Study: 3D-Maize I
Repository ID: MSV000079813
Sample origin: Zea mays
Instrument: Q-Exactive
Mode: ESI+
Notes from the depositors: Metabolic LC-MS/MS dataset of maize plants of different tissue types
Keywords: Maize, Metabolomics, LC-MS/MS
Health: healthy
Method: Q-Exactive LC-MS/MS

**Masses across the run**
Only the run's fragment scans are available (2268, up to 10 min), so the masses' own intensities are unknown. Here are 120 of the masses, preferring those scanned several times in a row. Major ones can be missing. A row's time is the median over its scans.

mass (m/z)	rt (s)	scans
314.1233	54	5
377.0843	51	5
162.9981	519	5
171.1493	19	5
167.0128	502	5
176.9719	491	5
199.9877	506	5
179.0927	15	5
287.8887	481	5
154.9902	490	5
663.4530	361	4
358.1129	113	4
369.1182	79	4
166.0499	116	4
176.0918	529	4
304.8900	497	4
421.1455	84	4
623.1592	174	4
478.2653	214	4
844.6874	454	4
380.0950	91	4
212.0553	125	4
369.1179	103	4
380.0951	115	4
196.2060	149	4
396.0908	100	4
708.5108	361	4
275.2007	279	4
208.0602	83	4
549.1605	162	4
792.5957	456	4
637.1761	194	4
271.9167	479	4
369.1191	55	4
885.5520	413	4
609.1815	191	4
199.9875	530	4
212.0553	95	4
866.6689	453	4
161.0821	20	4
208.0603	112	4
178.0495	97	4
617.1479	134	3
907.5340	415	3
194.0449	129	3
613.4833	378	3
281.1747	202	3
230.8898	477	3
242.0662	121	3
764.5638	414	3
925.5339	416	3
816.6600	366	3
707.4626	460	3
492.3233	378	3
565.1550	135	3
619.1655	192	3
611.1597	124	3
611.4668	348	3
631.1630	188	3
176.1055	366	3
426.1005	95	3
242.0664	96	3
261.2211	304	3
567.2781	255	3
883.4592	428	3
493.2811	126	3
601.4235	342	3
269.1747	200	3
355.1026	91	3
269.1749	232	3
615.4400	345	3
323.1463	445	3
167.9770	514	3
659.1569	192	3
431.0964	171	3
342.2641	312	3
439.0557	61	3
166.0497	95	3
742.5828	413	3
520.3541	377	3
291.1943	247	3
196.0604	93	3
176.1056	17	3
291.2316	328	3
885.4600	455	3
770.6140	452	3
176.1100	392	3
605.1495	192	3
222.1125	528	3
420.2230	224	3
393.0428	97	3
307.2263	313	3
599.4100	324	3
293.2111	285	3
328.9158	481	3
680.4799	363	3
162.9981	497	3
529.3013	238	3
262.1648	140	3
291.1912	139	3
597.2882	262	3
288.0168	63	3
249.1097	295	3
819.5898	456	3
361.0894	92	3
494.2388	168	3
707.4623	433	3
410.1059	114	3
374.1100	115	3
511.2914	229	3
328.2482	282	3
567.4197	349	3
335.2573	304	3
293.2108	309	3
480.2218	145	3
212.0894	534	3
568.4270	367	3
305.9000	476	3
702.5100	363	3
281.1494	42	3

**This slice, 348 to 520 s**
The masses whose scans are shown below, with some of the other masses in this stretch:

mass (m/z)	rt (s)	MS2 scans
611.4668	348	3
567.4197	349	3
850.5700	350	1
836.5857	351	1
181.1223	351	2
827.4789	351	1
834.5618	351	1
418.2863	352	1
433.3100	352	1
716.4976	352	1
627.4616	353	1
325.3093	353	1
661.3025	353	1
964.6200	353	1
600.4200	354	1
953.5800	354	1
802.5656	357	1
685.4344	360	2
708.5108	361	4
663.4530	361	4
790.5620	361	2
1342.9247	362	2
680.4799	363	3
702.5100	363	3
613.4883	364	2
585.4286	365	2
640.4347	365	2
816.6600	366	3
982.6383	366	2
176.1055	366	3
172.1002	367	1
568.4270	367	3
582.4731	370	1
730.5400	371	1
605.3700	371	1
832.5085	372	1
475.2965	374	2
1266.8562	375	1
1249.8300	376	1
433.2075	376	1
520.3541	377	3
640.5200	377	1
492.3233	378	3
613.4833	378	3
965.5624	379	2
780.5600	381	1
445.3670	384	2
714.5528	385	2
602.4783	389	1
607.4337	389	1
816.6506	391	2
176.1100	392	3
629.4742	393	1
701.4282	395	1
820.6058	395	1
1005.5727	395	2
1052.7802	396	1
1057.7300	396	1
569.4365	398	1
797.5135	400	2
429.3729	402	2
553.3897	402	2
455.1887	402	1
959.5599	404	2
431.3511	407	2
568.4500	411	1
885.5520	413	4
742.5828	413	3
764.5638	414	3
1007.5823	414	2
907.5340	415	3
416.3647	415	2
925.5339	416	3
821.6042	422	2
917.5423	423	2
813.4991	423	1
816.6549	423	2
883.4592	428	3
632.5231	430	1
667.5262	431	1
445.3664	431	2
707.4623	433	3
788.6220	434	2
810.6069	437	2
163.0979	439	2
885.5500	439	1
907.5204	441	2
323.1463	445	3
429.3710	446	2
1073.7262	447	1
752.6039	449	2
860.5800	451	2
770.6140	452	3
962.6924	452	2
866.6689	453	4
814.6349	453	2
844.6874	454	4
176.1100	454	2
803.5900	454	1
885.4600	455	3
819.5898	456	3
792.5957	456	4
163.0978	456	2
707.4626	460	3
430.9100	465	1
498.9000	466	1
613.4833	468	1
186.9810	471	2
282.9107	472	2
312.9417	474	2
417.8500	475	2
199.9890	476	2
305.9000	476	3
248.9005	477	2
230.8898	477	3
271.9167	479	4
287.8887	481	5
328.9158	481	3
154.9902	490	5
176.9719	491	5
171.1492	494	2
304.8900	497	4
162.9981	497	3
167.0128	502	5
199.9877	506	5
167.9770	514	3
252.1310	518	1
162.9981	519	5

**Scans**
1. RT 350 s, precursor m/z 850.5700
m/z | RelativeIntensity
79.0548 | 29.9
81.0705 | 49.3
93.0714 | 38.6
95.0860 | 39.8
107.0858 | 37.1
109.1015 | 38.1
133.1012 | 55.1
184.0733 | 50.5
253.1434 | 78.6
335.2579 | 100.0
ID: By mass alone: 133.1012 C10H13+, 109.1015 C8H13+, 107.0858 C8H11+, 95.0860 C7H11+, 81.0705 C6H9+, 79.0548 C6H7+. Formula: undetermined. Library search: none.

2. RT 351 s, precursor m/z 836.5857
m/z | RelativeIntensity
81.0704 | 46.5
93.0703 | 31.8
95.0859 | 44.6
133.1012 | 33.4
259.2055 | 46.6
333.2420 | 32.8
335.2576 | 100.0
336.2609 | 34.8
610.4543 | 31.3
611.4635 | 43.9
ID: By mass alone: 133.1012 C10H13+, 95.0859 C7H11+, 93.0703 C7H9+, 81.0704 C6H9+. Formula: undetermined. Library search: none.

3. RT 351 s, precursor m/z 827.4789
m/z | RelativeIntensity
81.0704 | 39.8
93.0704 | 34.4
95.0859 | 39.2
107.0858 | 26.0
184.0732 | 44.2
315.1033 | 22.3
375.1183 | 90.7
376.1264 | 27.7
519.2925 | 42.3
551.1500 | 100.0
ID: By mass alone: 107.0858 C8H11+, 95.0859 C7H11+, 93.0704 C7H9+, 81.0704 C6H9+. Formula: undetermined. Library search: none.

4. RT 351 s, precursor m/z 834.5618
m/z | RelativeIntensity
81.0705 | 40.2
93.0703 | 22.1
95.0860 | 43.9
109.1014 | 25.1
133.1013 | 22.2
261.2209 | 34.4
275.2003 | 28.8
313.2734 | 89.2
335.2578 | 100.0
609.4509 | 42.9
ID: By mass alone: 133.1013 C10H13+, 109.1014 C8H13+, 95.0860 C7H11+, 93.0703 C7H9+, 81.0705 C6H9+. Formula: undetermined. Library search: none.

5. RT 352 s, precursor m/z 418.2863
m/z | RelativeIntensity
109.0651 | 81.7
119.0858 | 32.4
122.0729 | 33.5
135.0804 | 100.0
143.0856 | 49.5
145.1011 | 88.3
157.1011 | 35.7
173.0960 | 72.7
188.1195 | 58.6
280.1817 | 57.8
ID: By mass alone: 157.1011 C12H13+, 145.1011 C11H13+, 143.0856 C11H11+, 119.0858 C9H11+. Formula candidates: C27H36N3O+, score 0.18. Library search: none.

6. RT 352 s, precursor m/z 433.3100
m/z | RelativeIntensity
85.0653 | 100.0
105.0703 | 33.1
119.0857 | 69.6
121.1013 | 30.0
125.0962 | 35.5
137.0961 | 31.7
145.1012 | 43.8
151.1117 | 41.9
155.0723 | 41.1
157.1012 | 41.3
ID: Best ion formula, uncertain: C30H41O2+. Likely class: Prenol lipids.
Candidates for C30H42O3 [M+H-H2O]+, with the chance of each: CC(C=CC=C(C)C=CC1=C(C)CC(O)CC1(C)C)=CC=CC=C(C)C=CC(=O)C(C)(C)O 0.06 | CC(C=CC=C(C)C=CC12OC1(C)CC(O)CC2(C)C)=CC=CC=C(C)C=CC=C(C)CO (in silico) 0.05 | none of these 0.89
Fragment ions: 85.0653: C5H9O+ | 105.0703: C8H9+ | 119.0857: C9H11+ | 125.0962: C8H13O+ | 137.0961: C9H13O+ | 145.1012: C11H13+ | 151.1117: C10H15O+ | 157.1012: C12H13+

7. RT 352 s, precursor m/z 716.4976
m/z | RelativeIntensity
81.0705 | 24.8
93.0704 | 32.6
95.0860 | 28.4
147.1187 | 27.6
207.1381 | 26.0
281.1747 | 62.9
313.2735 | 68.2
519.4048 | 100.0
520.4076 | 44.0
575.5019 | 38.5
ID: By mass alone: 95.0860 C7H11+, 93.0704 C7H9+, 81.0705 C6H9+. Formula: undetermined. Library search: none.

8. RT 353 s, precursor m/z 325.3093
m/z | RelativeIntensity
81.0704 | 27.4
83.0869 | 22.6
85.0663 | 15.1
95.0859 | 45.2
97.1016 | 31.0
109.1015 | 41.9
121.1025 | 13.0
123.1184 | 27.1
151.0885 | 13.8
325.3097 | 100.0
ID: By mass alone: 109.1015 C8H13+, 97.1016 C7H13+, 95.0859 C7H11+, 81.0704 C6H9+. Formula: undetermined. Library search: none.

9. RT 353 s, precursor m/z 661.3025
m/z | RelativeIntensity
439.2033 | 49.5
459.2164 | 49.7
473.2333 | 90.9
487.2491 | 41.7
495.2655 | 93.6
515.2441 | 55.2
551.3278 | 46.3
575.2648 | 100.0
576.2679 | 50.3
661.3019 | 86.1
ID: Neutral losses: C6H10O4 to 515.2441. Formula: undetermined. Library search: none.

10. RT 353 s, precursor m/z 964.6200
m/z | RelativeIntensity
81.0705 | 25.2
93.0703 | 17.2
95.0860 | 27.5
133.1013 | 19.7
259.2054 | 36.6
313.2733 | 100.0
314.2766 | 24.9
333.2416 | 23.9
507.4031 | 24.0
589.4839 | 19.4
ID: By mass alone: 133.1013 C10H13+, 95.0860 C7H11+, 93.0703 C7H9+, 81.0705 C6H9+. Formula: undetermined. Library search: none.

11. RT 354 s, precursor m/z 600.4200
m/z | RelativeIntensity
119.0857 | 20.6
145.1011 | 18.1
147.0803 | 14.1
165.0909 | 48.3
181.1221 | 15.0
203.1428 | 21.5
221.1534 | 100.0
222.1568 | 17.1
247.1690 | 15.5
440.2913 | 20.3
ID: By mass alone: 145.1011 C11H13+, 119.0857 C9H11+. Formula: undetermined. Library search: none.

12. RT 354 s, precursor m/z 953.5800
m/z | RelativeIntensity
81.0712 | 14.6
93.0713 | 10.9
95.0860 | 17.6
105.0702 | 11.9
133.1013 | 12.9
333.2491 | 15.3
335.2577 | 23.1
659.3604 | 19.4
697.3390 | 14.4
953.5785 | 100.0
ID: By mass alone: 133.1013 C10H13+, 105.0702 C8H9+, 95.0860 C7H11+. Formula: undetermined. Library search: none.

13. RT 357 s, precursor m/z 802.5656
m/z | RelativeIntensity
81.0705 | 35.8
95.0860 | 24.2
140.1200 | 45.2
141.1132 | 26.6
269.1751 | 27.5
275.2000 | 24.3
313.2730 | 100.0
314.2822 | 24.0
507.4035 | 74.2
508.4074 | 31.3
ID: By mass alone: 141.1132 C6H13N4+, 95.0860 C7H11+, 81.0705 C6H9+. Formula: undetermined. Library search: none.

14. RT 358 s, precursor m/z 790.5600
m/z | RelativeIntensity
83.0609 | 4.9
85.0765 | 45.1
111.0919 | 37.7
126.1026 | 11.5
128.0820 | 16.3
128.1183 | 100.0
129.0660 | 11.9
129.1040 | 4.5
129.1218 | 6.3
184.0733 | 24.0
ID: Best ion formula, uncertain: C42H81NO10P+. This scan alone may not settle the call.

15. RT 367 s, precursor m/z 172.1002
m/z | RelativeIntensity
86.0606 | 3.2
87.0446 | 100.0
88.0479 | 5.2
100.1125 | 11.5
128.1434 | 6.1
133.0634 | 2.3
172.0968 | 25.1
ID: Formula: undetermined. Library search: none.

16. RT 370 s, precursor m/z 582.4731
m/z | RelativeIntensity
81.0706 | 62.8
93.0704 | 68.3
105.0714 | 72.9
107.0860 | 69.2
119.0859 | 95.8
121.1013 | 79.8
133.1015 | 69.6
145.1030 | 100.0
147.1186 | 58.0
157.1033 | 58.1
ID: By mass alone: 133.1015 C10H13+, 119.0859 C9H11+, 107.0860 C8H11+, 93.0704 C7H9+, 81.0706 C6H9+. Formula: undetermined. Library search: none.

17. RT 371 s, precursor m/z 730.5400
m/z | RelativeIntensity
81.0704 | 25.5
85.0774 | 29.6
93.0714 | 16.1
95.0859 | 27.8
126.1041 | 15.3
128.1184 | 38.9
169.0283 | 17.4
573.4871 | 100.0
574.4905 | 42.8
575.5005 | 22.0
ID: Best ion formula, uncertain: C40H77NO8P+.
Candidates, with the chance of each: CCC=CCC=CCC=CCCCCCCCCCC(=O)OC(COC(=O)CCCCCCCCCCCCCCC)COP(=O)(O)OC as [M+NH4]+ 0.19 | PE-NMe(18:2(9Z,12Z)/16:0), CCCCCC=CCC=CCCCCCCCC(=O)OCC(COP(=O)(O)OCCNC)OC(=O)CCCCCCCCCCCCCCC as [M+H]+ 0.05 | PE-NMe(16:0/18:2(9Z,12Z)), CCCCCC=CCC=CCCCCCCCC(=O)OC(COC(=O)CCCCCCCCCCCCCCC)COP(=O)(O)OCCNC as [M+H]+ 0.05 | none of these 0.71
Fragment ions: 81.0704: C6H9+ | 95.0859: C7H11+ | 573.4871: C37H65O4+

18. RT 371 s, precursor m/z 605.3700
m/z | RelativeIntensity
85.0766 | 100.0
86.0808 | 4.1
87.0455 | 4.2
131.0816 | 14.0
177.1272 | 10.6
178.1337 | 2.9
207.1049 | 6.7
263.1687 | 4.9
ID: By mass alone: 131.0816 C5H11N2O2+, 85.0766 C4H9N2+. Formula: undetermined. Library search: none.

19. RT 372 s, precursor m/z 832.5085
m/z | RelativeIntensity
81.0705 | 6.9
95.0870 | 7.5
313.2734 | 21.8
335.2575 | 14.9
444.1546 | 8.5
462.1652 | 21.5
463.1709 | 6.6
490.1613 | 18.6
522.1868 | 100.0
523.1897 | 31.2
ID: By mass alone: 81.0705 C6H9+. Formula: undetermined. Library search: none.

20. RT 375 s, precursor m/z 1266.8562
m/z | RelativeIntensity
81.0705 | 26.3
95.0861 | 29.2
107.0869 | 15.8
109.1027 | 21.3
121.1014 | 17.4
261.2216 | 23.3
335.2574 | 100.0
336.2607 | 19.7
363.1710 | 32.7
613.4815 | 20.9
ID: By mass alone: 95.0861 C7H11+, 81.0705 C6H9+. Formula: undetermined. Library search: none.

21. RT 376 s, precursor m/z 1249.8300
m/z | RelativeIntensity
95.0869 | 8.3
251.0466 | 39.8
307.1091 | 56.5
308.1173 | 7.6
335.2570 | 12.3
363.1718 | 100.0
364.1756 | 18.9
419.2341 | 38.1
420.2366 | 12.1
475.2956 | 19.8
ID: Best ion formula, uncertain: C64H124NaO17P2+.
Fragment ions: 335.2570: C19H36NaO3+

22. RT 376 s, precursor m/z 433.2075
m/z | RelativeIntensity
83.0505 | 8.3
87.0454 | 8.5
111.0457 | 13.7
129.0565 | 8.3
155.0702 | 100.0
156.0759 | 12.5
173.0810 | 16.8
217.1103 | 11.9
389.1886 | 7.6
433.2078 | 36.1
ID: Best ion formula, uncertain: C20H33O10+. This ion alone may not settle the call.
Fragment ions: 155.0702: C8H11O3+ | 173.0810: C8H13O4+ | 433.2078: precursor

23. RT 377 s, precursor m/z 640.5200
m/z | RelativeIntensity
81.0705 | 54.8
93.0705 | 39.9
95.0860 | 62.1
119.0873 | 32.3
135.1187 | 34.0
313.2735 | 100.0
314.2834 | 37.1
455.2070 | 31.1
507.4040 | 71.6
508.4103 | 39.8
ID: By mass alone: 95.0860 C7H11+, 93.0705 C7H9+, 81.0705 C6H9+. Formula: undetermined. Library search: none.

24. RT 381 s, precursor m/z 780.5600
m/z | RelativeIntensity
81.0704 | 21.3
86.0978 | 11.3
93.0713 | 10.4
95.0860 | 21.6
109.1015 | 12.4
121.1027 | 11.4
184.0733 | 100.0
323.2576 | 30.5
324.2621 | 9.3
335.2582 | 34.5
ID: By mass alone: 109.1015 C8H13+, 95.0860 C7H11+, 81.0704 C6H9+. Formula: undetermined. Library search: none.

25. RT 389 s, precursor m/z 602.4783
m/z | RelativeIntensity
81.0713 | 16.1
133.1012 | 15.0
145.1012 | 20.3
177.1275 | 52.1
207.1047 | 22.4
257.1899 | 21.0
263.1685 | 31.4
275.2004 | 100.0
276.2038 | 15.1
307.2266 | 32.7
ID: Best ion formula, uncertain: C37H64NO5+.
Fragment ions: 133.1012: C10H13+ | 145.1012: C11H13+ | 177.1275: C12H17O+ | 207.1047: C15H13N+• | 257.1899: C18H25O+ | 263.1685: C19H21N+• | 275.2004: C18H27O2+ | 307.2266: C19H31O3+

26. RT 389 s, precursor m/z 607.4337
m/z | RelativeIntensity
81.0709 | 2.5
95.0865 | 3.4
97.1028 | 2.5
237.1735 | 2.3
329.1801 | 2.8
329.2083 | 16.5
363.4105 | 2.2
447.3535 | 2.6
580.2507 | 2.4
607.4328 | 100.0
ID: By mass alone: 95.0865 C7H11+, 81.0709 C6H9+. Formula: undetermined. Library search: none.

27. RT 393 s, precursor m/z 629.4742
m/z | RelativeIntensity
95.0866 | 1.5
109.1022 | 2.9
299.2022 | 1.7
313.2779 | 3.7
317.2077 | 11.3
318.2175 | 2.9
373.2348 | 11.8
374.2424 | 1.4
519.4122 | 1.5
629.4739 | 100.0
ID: Best ion formula, uncertain: C37H66NaO6+.
Fragment ions: 95.0866: C7H11+ | 109.1022: C8H13+ | 299.2022: C20H27O2+ | 373.2348: C21H34NaO4+ | 374.2424: C21H35NaO4+• | 629.4739: precursor

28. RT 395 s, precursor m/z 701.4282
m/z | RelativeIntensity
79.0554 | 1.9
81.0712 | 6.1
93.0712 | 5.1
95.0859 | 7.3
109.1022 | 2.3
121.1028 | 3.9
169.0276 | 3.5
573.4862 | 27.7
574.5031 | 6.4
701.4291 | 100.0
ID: By mass alone: 109.1022 C8H13+, 95.0859 C7H11+, 79.0554 C6H7+. Formula: undetermined. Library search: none.

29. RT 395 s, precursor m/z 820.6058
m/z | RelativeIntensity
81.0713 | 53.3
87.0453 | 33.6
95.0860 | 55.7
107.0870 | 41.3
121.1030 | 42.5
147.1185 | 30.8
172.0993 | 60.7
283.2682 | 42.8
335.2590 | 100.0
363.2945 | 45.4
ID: By mass alone: 95.0860 C7H11+. Formula: undetermined. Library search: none.

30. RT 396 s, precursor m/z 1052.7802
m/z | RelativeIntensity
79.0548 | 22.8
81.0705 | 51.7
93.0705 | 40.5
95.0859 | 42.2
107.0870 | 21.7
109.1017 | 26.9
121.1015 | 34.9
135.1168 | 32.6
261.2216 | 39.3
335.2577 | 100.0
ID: By mass alone: 135.1168 C10H15+, 109.1017 C8H13+, 95.0859 C7H11+, 93.0705 C7H9+, 81.0705 C6H9+, 79.0548 C6H7+. Formula: undetermined. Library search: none.

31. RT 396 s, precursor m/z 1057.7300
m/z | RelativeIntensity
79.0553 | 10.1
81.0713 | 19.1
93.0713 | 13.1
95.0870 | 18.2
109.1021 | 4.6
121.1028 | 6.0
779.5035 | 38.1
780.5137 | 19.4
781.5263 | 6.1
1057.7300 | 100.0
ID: By mass alone: 109.1021 C8H13+, 79.0553 C6H7+. Formula: undetermined. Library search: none.

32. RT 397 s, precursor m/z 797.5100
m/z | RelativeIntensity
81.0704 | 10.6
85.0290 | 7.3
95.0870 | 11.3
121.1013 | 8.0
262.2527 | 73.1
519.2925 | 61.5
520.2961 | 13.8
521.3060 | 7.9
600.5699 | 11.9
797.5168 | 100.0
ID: By mass alone: 85.0290 C4H5O2+, 81.0704 C6H9+. Formula: undetermined. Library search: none.

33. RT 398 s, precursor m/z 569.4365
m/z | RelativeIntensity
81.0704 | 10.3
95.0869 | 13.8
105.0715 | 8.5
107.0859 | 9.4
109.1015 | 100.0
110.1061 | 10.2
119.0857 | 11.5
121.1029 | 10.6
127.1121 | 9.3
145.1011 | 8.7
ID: Likely formula C40H56O2 ([M+H]+, ion C40H57O2+). This scan alone may not settle the call.
Candidates for C40H56O2 [M+H]+, with the chance of each: Zeaxanthin, CC(C=CC=C(C)C=CC1=C(C)CC(O)CC1(C)C)=CC=CC=C(C)C=CC=C(C)C=CC1=C(C)CC(O)CC1(C)C 0.29 | CC(C=CC=C(C)C=CC1=C(C)CCCC1(C)C)=CC=CC=C(C)C=CC=C(C)C1=CC2C(C)(C)CC(O)CC2(C)O1 0.04 | Cryptocapsin, CC(C=CC=C(C)C=CC(=O)C1(C)CC(O)CC1(C)C)=CC=CC=C(C)C=CC=C(C)C=CC1=C(C)CCCC1(C)C 0.04 | none of these 0.63
Fragment ions: 81.0704: C6H9+ | 107.0859: C8H11+ | 109.1015: C8H13+ | 119.0857: C9H11+ | 127.1121: C8H15O+ | 145.1011: C11H13+

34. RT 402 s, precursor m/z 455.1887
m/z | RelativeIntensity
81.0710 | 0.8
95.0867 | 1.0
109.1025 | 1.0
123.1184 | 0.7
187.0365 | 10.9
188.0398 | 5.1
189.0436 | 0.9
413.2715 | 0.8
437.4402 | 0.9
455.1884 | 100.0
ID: Tentatively 1,4,7,14,17,20-hexaoxacyclohexacosane-8,13,21,26-tetrone, O=C1CCCCC(=O)OCCOCCOC(=O)CCCCC(=O)OCCOCCO1 (C20H32O10, [M+Na]+). Likely class: Carboxylic acids and derivatives. This ion alone may not settle the call.
Fragment ions: 81.0710: C6H9+ | 95.0867: C7H11+ | 187.0365: C9H8NaO3+ | 455.1884: precursor

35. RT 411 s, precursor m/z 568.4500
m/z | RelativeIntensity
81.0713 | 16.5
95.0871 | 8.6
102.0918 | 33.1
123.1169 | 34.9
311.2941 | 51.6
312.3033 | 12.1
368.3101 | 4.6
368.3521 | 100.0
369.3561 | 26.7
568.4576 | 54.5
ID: By mass alone: 123.1169 C9H15+, 102.0918 C5H12NO+. Formula: undetermined. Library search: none.

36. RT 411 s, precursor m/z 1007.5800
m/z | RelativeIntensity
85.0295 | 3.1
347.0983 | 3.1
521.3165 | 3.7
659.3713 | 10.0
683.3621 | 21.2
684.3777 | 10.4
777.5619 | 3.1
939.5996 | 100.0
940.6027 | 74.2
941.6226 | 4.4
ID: Best ion formula, uncertain: C52H89NaO15P+. This ion alone may not settle the call.
Fragment ions: 684.3777: C37H58NaO8P+• | 940.6027: C51H89O13P+•

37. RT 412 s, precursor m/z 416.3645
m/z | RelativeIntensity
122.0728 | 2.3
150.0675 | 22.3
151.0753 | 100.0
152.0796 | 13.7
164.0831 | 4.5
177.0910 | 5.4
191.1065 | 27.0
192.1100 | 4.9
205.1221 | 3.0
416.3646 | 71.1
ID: Formula candidates: C24H51NO2P+, score 0.11. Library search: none.

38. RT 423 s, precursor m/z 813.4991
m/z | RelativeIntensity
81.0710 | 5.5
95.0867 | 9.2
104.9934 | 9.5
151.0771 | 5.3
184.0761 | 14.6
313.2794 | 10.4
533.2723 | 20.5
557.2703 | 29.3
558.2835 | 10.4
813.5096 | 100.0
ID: By mass alone: 95.0867 C7H11+, 81.0710 C6H9+. Formula: undetermined. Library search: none.

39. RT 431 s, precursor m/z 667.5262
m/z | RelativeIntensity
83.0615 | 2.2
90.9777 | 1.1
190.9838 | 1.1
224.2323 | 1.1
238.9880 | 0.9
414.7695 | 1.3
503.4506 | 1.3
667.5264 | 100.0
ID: Best ion formula, uncertain: C47H71S+. This scan alone may not settle the call.

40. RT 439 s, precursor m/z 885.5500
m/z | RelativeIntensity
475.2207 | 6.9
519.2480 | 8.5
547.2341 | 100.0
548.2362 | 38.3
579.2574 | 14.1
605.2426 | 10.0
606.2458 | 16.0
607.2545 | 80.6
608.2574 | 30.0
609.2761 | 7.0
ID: Likely formula C55H72N4O6 ([M+H]+, ion C55H73N4O6+).
Fragment ions: 475.2207: C35H27N2+ | 519.2480: C30H35N2O6+ | 547.2341: C33H31N4O4+ | 605.2426: C35H33N4O6+ | 606.2458: C35H34N4O6+• | 607.2545: C35H35N4O6+

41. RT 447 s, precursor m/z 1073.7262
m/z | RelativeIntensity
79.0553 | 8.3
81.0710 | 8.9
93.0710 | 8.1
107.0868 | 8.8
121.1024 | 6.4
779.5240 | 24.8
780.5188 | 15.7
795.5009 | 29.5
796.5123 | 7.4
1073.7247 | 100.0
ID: By mass alone: 93.0710 C7H9+, 81.0710 C6H9+, 79.0553 C6H7+. Formula: undetermined. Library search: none.

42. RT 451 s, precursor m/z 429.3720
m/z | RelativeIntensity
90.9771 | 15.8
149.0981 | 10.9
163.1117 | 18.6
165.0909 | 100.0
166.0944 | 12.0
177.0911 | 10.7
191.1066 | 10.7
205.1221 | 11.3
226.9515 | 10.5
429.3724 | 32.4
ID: Likely formula C29H48O2 ([M+H]+, ion C29H49O2+). Likely class: Prenol lipids. This scan alone may not settle the call.
Candidates, with the chance of each: Cc1c(C)c2c(c(C)c1O)CCC(C)(C=CCC(C)CCCC(C)CCCC(C)C)O2 as [M+H]+ 0.11 | Cc1c(C)c2c(c(C)c1O)CCC(C)(CCCC(C)CCCC(C)CCCC(C)(C)O)O2 as [M+H-H2O]+ 0.06 | 13-hydroxy-alpha-tocopherol, Cc1c(C)c2c(c(C)c1O)CCC(C)(CCCC(C)CCCC(C)CCCC(C)CO)O2 as [M+H-H2O]+ 0.03 | none of these 0.80
Fragment ions: 163.1117: C11H15O+ | 165.0909: C10H13O2+ | 177.0911: C11H13O2+ | 191.1066: C12H15O2+ | 205.1221: C13H17O2+ | 429.3724: precursor

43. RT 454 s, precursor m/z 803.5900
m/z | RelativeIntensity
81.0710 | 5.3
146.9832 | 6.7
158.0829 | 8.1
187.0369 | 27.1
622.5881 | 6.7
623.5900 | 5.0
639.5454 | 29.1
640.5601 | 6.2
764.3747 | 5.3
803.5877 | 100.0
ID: By mass alone: 81.0710 C6H9+. Formula: undetermined. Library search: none.

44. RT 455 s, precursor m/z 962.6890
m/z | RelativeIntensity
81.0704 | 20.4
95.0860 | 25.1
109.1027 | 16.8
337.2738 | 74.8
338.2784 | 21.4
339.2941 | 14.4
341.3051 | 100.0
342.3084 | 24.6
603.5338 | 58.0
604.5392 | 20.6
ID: By mass alone: 95.0860 C7H11+, 81.0704 C6H9+. Formula: undetermined. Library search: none.

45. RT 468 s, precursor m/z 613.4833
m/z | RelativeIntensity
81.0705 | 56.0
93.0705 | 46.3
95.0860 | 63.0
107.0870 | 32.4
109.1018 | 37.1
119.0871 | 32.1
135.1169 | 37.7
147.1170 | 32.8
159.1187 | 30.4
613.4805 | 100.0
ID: The ion is C39H65O5+. This scan alone may not settle the call.

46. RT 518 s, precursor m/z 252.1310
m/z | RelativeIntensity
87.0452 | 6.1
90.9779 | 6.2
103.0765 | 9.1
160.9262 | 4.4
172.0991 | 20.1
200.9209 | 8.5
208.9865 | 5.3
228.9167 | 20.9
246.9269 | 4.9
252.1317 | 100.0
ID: Formula: undetermined. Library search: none.

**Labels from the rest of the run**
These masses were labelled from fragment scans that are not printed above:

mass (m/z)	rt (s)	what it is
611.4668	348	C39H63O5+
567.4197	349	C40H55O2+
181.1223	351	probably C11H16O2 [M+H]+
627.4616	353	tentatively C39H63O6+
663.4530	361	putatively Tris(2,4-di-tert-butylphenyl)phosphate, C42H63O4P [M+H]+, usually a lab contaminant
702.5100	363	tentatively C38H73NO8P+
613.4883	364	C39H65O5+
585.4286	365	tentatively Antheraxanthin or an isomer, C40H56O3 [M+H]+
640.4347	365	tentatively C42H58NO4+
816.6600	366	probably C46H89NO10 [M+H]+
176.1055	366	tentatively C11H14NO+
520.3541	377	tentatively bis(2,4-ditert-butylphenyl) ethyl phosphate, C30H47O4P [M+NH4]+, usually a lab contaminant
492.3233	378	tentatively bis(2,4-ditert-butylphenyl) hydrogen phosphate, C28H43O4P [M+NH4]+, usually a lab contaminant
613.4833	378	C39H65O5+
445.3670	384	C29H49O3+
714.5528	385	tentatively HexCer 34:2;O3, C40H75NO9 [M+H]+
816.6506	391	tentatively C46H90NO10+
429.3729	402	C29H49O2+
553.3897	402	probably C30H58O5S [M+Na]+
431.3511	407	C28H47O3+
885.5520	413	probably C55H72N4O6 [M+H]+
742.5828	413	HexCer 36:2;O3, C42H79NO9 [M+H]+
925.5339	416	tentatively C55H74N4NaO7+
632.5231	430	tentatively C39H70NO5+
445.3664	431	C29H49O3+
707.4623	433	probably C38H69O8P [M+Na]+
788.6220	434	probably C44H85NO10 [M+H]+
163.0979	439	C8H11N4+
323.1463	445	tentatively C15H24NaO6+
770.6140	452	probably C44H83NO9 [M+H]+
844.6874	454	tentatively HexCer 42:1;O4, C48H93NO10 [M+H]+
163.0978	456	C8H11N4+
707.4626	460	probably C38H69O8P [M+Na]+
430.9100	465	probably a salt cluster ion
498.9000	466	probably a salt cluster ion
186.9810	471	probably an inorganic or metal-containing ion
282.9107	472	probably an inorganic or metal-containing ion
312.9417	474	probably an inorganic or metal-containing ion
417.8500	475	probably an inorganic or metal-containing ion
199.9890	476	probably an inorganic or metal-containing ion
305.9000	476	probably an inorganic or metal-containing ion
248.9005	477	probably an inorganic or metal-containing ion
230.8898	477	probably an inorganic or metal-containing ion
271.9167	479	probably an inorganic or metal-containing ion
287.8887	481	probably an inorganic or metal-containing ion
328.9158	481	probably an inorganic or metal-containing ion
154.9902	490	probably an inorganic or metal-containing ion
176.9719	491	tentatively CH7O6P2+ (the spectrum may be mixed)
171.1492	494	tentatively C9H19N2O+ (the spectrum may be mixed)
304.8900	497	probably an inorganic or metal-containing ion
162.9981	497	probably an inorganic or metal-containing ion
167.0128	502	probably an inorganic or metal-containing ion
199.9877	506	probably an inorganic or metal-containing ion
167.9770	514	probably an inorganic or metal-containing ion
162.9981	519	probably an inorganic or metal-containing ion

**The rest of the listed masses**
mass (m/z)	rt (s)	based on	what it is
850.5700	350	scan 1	no label
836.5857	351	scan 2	no label
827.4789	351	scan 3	no label
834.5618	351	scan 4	no label
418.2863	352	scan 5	no label
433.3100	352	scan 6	tentatively C30H41O2+
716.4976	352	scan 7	no label
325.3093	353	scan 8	no label
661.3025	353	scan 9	no label
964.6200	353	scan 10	no label
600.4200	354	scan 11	no label
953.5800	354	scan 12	no label
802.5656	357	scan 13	no label
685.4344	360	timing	probably [M+Na]+ of the molecule that gives 663.4530 (putatively Tris(2,4-di-tert-butylphenyl)phosphate), usually a lab contaminant
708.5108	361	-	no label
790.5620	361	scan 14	tentatively C42H81NO10P+
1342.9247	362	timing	probably [2M+NH4]+ of the molecule that gives 663.4530 (putatively Tris(2,4-di-tert-butylphenyl)phosphate), usually a lab contaminant
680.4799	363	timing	probably [M+NH4]+ of the molecule that gives 663.4530 (putatively Tris(2,4-di-tert-butylphenyl)phosphate), usually a lab contaminant
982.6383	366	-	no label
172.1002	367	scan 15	no label
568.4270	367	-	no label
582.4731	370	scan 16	no label
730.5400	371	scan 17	tentatively C40H77NO8P+
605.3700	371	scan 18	no label
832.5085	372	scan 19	no label
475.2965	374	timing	probably [M+H]+ of the molecule that gives 492.3233 (C28H43O4P), usually a lab contaminant
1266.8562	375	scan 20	no label
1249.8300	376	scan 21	tentatively C64H124NaO17P2+
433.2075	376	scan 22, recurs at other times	tentatively C20H33O10+ (perhaps background, or a peak's tail)
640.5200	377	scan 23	no label
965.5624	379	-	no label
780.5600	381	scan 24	no label
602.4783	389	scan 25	tentatively C37H64NO5+
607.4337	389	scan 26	no label
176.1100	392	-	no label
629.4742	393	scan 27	tentatively C37H66NaO6+
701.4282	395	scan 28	no label
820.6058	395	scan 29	no label
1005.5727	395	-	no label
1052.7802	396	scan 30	no label
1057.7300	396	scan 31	no label
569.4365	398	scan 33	probably C40H56O2 [M+H]+
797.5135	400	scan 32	no label
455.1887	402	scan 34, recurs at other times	tentatively 1,4,7,14,17,20-hexaoxacyclohexacosane-8,13,21,26-tetrone, C20H32O10 [M+Na]+, usually a lab contaminant (perhaps background, or a peak's tail)
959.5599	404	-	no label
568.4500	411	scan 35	no label
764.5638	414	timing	probably [M+Na]+ of the molecule that gives 742.5828 (HexCer 36:2;O3)
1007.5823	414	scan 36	tentatively C52H89NaO15P+
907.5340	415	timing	probably [M+Na]+ of the molecule that gives 885.5520 (C55H72N4O6)
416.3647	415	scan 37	no label
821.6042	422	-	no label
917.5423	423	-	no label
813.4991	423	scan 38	no label
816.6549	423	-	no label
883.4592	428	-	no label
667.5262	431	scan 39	tentatively C47H71S+
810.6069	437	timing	probably [M+Na]+ of the molecule that gives 788.6220 (C44H85NO10)
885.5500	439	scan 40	probably C55H72N4O6 [M+H]+
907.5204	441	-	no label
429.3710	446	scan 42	probably C29H48O2 [M+H]+
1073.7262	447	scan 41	no label
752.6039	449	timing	probably [M+H-H2O]+ of the molecule that gives 770.6140 (C44H83NO9)
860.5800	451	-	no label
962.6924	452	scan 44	no label
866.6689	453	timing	probably [M+Na]+ of the molecule that gives 844.6874 (tentatively HexCer 42:1;O4)
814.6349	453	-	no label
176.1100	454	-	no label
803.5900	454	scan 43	no label
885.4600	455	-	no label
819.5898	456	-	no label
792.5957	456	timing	probably [M+Na]+ of the molecule that gives 770.6140 (C44H83NO9)
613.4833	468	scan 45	probably C39H65O5+
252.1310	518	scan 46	no label

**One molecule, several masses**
- At 361 s, 4 masses probably come from one molecule, putatively Tris(2,4-di-tert-butylphenyl)phosphate (C42H63O4P), usually a lab contaminant: 663.4530 [M+H]+, 685.4344 [M+Na]+, 680.4799 [M+NH4]+ and 1342.9247 [2M+NH4]+.
- At 378 s, 2 masses probably come from one molecule, tentatively bis(2,4-ditert-butylphenyl) hydrogen phosphate (C28H43O4P), usually a lab contaminant: 492.3233 [M+NH4]+ and 475.2965 [M+H]+.
- At 413 s, 2 masses probably come from one molecule, C55H72N4O6: 885.5520 [M+H]+ and 907.5340 [M+Na]+.
- At 413 s, 2 masses probably come from one molecule, HexCer 36:2;O3 (C42H79NO9): 742.5828 [M+H]+ and 764.5638 [M+Na]+.
- At 434 s, 2 masses probably come from one molecule, C44H85NO10: 788.6220 [M+H]+ and 810.6069 [M+Na]+.
- At 452 s, 3 masses probably come from one molecule, C44H83NO9: 770.6140 [M+H]+, 792.5957 [M+Na]+ and 752.6039 [M+H-H2O]+.
- At 454 s, 2 masses probably come from one molecule, tentatively HexCer 42:1;O4 (C48H93NO10): 844.6874 [M+H]+ and 866.6689 [M+Na]+.